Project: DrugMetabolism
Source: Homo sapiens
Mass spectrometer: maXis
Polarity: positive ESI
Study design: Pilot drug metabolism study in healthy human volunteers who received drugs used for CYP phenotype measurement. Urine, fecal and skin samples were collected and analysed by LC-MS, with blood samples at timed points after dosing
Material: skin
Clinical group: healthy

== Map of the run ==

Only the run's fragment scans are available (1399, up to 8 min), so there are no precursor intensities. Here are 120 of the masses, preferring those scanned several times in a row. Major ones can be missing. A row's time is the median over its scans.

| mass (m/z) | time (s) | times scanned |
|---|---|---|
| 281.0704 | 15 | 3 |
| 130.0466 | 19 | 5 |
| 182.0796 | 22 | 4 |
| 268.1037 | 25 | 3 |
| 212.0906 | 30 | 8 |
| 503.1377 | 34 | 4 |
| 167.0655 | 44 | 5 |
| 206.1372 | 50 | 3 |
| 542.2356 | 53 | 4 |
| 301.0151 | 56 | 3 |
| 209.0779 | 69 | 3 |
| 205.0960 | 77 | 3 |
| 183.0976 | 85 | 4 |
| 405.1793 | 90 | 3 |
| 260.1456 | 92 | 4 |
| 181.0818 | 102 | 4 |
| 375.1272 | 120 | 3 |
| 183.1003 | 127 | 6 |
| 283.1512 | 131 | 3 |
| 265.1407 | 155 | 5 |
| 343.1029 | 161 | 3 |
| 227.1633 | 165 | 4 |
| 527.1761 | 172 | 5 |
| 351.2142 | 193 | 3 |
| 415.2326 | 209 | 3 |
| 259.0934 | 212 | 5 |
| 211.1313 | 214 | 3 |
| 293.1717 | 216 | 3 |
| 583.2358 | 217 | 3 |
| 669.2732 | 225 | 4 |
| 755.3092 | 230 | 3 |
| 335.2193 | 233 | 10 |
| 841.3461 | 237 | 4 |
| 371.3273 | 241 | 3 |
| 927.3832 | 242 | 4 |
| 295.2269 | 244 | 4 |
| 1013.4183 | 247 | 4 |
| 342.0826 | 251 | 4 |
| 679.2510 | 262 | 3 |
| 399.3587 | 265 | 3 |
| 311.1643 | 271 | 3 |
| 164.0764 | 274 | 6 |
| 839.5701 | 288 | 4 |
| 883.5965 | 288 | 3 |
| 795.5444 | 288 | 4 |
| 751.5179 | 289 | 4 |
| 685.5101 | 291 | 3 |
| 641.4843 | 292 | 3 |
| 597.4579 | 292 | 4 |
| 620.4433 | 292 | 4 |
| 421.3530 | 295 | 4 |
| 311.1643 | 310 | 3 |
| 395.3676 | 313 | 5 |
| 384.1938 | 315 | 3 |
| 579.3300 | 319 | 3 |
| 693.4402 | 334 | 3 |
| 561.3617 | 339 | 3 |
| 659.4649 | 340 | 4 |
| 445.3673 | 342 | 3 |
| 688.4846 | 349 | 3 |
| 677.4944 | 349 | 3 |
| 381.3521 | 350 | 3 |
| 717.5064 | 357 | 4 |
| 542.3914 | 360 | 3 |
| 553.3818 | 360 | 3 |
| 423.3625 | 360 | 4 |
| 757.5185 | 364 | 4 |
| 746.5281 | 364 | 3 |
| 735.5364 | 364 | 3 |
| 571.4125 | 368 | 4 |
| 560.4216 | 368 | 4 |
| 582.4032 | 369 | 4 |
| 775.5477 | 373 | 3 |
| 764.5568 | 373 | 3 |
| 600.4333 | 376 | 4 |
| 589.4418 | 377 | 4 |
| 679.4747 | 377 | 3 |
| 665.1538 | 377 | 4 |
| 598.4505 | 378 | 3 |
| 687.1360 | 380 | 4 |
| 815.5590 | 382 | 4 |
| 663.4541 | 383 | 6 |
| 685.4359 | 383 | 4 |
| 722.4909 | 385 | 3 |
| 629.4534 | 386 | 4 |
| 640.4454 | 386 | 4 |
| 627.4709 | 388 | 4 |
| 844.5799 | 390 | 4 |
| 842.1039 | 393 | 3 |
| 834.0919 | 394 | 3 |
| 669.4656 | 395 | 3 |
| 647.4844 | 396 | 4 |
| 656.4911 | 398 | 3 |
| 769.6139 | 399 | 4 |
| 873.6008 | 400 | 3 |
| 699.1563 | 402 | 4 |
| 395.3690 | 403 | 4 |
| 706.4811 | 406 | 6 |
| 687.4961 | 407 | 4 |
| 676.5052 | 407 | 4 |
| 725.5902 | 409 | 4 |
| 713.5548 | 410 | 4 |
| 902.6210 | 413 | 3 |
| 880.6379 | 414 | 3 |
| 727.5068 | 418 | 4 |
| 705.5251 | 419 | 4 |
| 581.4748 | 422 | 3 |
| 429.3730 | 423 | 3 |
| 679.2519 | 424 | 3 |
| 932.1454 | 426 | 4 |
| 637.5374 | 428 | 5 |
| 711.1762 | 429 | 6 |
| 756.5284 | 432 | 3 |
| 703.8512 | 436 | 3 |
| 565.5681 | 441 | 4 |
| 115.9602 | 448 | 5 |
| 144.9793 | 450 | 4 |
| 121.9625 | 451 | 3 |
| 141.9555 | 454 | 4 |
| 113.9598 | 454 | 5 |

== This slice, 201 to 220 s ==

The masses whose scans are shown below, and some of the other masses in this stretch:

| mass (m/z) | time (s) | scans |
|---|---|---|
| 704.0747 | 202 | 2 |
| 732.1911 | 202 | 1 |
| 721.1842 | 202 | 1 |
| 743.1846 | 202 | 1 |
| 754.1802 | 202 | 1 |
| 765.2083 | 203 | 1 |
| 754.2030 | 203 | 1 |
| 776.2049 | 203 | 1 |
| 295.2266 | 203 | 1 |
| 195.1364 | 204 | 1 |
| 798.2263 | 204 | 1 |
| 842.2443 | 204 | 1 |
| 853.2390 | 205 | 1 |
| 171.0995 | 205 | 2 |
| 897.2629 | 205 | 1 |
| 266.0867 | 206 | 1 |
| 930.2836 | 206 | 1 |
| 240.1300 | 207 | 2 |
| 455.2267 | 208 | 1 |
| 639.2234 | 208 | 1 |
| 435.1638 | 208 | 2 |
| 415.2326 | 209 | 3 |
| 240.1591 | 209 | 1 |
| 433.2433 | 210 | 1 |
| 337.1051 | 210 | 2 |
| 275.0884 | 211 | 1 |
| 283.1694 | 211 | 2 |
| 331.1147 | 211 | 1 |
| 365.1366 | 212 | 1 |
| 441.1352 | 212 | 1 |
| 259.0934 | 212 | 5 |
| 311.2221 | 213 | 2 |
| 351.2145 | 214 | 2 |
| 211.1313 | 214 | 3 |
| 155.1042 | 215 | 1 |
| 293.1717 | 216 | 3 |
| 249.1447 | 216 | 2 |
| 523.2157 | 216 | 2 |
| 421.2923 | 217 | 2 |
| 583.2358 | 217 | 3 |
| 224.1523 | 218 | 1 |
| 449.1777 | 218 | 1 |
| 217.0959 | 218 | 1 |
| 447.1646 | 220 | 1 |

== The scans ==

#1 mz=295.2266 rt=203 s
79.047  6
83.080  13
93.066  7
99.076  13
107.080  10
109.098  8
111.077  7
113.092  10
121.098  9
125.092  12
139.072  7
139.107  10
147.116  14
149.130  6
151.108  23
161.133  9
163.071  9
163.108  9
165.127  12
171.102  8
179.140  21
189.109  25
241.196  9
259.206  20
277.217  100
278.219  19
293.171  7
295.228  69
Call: The ion is C18H31O3+. Likely class: Fatty Acyls.
Possible structures for C18H30O3 [M+H]+ (probability):
- 8-(5-hexylfuran-2-yl)octanoic acid, CCCCCCc1ccc(CCCCCCCC(=O)O)o1 (0.07)
- not listed (0.93)
Peak assignments:
- 147.116: C11H15+ (C7H16O3 lost)
- 149.130: C11H17+ (C7H14O3 lost)
- 161.133: C12H17+ (C6H14O3 lost)
- 165.127: C11H17O+ (C7H14O2 lost)
- 171.102: C9H15O3+ (C9H16 lost)
- 179.140: C12H19O+ (C6H12O2 lost)
- 259.206: C18H27O+ (2 H2O lost)
- 277.217: C18H29O2+ (H2O lost)
- 295.228: precursor

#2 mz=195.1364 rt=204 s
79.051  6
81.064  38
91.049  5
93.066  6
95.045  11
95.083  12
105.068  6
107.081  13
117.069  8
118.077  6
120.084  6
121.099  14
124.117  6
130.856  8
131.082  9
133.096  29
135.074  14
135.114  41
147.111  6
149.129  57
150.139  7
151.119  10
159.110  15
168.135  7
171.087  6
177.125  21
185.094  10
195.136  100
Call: The ion is C12H19O2+.

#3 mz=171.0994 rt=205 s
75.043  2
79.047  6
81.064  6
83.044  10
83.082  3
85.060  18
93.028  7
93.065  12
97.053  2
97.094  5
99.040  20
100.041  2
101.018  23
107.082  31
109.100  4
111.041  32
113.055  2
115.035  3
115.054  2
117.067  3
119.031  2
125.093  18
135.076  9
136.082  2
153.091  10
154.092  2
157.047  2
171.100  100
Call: Precursor loses 2 H2O to 135.076, CH2O2 to 125.093, CH2O2 + H2O to 107.082. Fragments with one fitting formula: 75.043 C3H7O2+. Formula candidates: C7H16NaO3+ 0.11.

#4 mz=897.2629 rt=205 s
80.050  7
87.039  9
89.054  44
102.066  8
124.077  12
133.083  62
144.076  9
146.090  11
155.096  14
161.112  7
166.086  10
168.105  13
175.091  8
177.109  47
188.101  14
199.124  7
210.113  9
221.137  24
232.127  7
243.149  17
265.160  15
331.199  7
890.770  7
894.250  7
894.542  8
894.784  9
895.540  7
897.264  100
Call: Fragments with one fitting formula: 146.090 C5H12N3O2+, 80.050 C5H6N+.

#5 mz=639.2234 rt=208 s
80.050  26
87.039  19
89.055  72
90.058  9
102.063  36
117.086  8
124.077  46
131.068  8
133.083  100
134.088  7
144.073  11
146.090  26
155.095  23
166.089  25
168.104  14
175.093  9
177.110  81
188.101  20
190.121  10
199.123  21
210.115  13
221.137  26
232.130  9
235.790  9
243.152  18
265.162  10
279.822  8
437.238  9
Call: Fragments with one fitting formula: 80.050 C5H6N+.

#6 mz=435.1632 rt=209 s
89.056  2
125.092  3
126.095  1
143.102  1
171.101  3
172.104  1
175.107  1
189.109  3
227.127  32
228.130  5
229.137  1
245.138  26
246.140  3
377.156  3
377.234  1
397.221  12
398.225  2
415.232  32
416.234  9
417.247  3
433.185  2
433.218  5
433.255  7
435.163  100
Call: Ion formula probably C20H28NaO9+. This scan alone may not settle the call.

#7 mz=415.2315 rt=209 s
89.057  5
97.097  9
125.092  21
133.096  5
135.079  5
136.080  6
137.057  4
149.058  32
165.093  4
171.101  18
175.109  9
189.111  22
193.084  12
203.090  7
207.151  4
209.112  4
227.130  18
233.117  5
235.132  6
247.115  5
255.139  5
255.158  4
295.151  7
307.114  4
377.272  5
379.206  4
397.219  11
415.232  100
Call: Ion formula probably C21H35O8+.
Peak assignments:
- 135.079: C9H11O+
- 137.057: C8H9O2+
- 149.058: C9H9O2+
- 171.101: C9H15O3+
- 175.109: C12H15O+
- 189.111: C9H17O4+
- 193.084: C11H13O3+
- 203.090: C9H15O5+
- 235.132: C14H19O3+ (C7H16O5 lost)
- 247.115: C11H19O6+ (C10H16O2 lost)
- 255.158: C14H23O4+ (C7H12O4 lost)
- 295.151: C16H23O5+ (C5H12O3 lost)
- 379.206: C21H31O6+ (2 H2O lost)
- 397.219: C21H33O7+ (H2O lost)
- 415.232: precursor

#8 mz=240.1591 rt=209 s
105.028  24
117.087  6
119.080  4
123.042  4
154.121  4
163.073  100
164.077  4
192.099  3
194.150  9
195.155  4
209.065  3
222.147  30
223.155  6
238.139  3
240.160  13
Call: Tentatively isoetharine, CCC(NC(C)C)C(O)c1ccc(O)c(O)c1 (C13H21NO3, [M+H]+). Likely class: Benzene and substituted derivatives.
Possible structures for C13H21NO3 [M+H]+ (probability):
- isoetharine, CCC(NC(C)C)C(O)c1ccc(O)c(O)c1 (0.69)
- not listed (0.31)
Peak assignments:
- 163.073: C10H11O2+
- 222.147: C13H20NO2+ (H2O lost)
- 240.160: precursor

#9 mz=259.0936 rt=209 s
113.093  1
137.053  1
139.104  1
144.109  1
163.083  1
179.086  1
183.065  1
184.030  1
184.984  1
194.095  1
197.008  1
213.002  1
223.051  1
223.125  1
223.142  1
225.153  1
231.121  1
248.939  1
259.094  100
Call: Ion formula probably C13H16NaO4+. This scan alone may not settle the call.

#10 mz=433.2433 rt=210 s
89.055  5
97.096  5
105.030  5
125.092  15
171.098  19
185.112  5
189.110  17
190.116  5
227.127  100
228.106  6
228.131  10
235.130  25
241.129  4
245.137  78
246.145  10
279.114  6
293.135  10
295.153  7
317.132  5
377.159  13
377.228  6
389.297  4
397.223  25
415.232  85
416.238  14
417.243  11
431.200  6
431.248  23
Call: Ion formula probably C21H37O9+.
Peak assignments:
- 171.098: C9H15O3+
- 189.110: C9H17O4+
- 227.127: C12H19O4+
- 235.130: C14H19O3+
- 245.137: C12H21O5+ (C9H16O4 lost)
- 415.232: C21H35O8+ (H2O lost)

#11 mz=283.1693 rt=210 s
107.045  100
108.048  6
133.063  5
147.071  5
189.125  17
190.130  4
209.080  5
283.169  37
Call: Ion formula probably C19H23O2+. This scan alone may not settle the call. Some main peaks are unassigned, so the spectrum may be mixed.

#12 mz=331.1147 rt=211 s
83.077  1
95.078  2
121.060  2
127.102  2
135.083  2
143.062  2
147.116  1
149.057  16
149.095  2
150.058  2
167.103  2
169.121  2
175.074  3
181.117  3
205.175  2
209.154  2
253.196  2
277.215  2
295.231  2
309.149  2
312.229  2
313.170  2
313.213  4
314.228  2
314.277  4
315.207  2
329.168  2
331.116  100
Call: Ion formula probably C16H20NaO6+.

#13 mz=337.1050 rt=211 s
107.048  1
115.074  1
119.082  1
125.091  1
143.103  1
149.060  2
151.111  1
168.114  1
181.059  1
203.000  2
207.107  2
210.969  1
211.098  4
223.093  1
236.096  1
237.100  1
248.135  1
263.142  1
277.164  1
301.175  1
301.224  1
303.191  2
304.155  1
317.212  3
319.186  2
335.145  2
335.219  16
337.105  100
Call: Ion formula probably C18H18NaO5+. This ion alone may not settle the call.

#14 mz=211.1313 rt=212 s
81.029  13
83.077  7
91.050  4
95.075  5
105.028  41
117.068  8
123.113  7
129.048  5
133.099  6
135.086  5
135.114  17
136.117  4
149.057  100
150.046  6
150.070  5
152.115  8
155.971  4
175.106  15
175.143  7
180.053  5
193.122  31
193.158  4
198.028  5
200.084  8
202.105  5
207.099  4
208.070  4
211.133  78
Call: The ion is C12H19O3+. This scan alone may not settle the call. Some main peaks are unassigned, so the spectrum may be mixed.

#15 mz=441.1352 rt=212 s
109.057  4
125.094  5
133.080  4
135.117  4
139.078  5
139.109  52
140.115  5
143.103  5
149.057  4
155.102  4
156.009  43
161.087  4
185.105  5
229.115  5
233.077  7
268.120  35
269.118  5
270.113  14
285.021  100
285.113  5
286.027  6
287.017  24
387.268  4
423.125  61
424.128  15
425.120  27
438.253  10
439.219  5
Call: Ion formula probably C19H26ClN4O4S+.
Peak assignments:
- 125.094: C8H13O+
- 156.009: C6H6NO2S+
- 185.105: C12H13N2+
- 229.115: C10H17N2O4+
- 270.113: C13H20NO3S+ (C6H6ClN3O lost)
- 285.021: C10H10ClN4O2S+ (C9H16O2 lost)
- 423.125: C19H24ClN4O3S+ (H2O lost)

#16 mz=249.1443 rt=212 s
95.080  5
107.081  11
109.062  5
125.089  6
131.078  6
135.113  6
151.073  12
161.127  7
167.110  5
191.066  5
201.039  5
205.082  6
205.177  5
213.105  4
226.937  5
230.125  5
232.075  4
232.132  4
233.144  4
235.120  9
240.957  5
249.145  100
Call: The ion is C13H22NaO3+. This ion alone may not settle the call.

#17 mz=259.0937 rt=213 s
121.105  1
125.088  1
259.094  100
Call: Ion formula probably C13H16NaO4+. This scan alone may not settle the call.

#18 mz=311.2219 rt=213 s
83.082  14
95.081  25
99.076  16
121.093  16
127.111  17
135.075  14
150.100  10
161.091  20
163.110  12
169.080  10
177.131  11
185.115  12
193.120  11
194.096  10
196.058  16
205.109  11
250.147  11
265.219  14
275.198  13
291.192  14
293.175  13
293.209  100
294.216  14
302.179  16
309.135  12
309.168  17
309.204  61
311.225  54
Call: Precursor loses H2O to 293.209, 2 H2O to 275.198. Formula candidates: C18H31O4+ 0.82. The first would be C18H30O4 as [M+H]+. Under C18H31O4+: peaks explained: 293.209 C18H29O3+, 275.198 C18H27O2+, 193.120 C12H17O2+, 185.115 C10H17O3+, 163.110 C11H15O+, 127.111 C8H15O+.

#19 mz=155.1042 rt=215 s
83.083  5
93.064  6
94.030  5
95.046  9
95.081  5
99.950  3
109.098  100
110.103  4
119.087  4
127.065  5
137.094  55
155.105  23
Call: Ion formula probably C7H16NaO2+.
Peak assignments:
- 95.046: C4H8NaO+ (C3H8O lost)
- 137.094: C7H14NaO+ (H2O lost)

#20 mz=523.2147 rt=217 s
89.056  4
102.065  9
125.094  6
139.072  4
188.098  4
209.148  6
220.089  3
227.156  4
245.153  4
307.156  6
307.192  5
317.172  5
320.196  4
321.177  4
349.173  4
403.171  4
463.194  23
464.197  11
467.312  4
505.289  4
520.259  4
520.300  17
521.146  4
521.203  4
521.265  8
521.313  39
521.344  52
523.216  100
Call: Ion formula probably C24H36NaO11+. This scan alone may not settle the call.

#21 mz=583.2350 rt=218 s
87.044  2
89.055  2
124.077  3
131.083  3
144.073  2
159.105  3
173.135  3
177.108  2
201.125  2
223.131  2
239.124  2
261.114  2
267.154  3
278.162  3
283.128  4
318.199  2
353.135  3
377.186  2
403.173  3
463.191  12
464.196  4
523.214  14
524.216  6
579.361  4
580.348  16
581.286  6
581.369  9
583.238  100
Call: Ion formula probably C26H40NaO13+. This scan alone may not settle the call.
Peak assignments:
- 87.044: C4H7O2+
- 267.154: C13H24NaO4+
- 353.135: C12H26NaO10+
- 377.186: C19H30NaO6+
- 403.173: C20H28NaO7+ (C6H12O6 lost)
- 583.238: precursor

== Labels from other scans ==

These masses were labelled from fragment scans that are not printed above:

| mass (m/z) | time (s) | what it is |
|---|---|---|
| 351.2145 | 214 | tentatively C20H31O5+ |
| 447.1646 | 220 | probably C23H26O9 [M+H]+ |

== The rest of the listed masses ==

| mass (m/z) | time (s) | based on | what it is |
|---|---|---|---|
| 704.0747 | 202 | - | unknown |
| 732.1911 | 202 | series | probably a PEG-type polymer or detergent, one of a series 44.026 Da apart in neutral mass |
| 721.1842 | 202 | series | probably a PEG-type polymer or detergent, one of a series 44.026 Da apart in neutral mass |
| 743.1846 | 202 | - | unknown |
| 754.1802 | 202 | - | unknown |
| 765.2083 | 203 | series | probably a PEG-type polymer or detergent, one of a series 44.026 Da apart in neutral mass |
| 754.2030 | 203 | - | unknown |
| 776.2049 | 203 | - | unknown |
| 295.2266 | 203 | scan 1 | C18H31O3+ |
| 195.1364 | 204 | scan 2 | probably C12H19O2+ |
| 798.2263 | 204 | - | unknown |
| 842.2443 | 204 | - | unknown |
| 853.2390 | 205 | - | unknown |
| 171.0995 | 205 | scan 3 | unknown |
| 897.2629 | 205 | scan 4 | unknown |
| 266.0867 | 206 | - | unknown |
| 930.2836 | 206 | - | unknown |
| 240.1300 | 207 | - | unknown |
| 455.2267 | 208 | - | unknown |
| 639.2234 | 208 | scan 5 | unknown |
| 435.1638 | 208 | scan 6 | tentatively C20H28NaO9+ |
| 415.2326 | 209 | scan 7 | tentatively C21H35O8+ |
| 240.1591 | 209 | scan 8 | tentatively isoetharine, C13H21NO3 [M+H]+ |
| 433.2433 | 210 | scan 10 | tentatively C21H37O9+ |
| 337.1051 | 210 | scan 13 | tentatively C18H18NaO5+ |
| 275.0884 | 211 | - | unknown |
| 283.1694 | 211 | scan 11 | tentatively C19H23O2+ (the spectrum may be mixed) |
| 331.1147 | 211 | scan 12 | tentatively C16H20NaO6+ |
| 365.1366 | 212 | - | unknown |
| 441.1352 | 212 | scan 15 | tentatively C19H26ClN4O4S+ |
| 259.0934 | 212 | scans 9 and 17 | tentatively C13H16NaO4+ |
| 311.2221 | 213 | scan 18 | unknown |
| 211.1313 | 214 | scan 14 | probably C12H19O3+ (the spectrum may be mixed) |
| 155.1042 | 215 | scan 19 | tentatively C7H16NaO2+ |
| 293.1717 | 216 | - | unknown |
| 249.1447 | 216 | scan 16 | probably C13H22NaO3+ |
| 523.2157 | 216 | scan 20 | tentatively C24H36NaO11+ |
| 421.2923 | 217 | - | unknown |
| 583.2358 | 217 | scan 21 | tentatively C26H40NaO13+ |
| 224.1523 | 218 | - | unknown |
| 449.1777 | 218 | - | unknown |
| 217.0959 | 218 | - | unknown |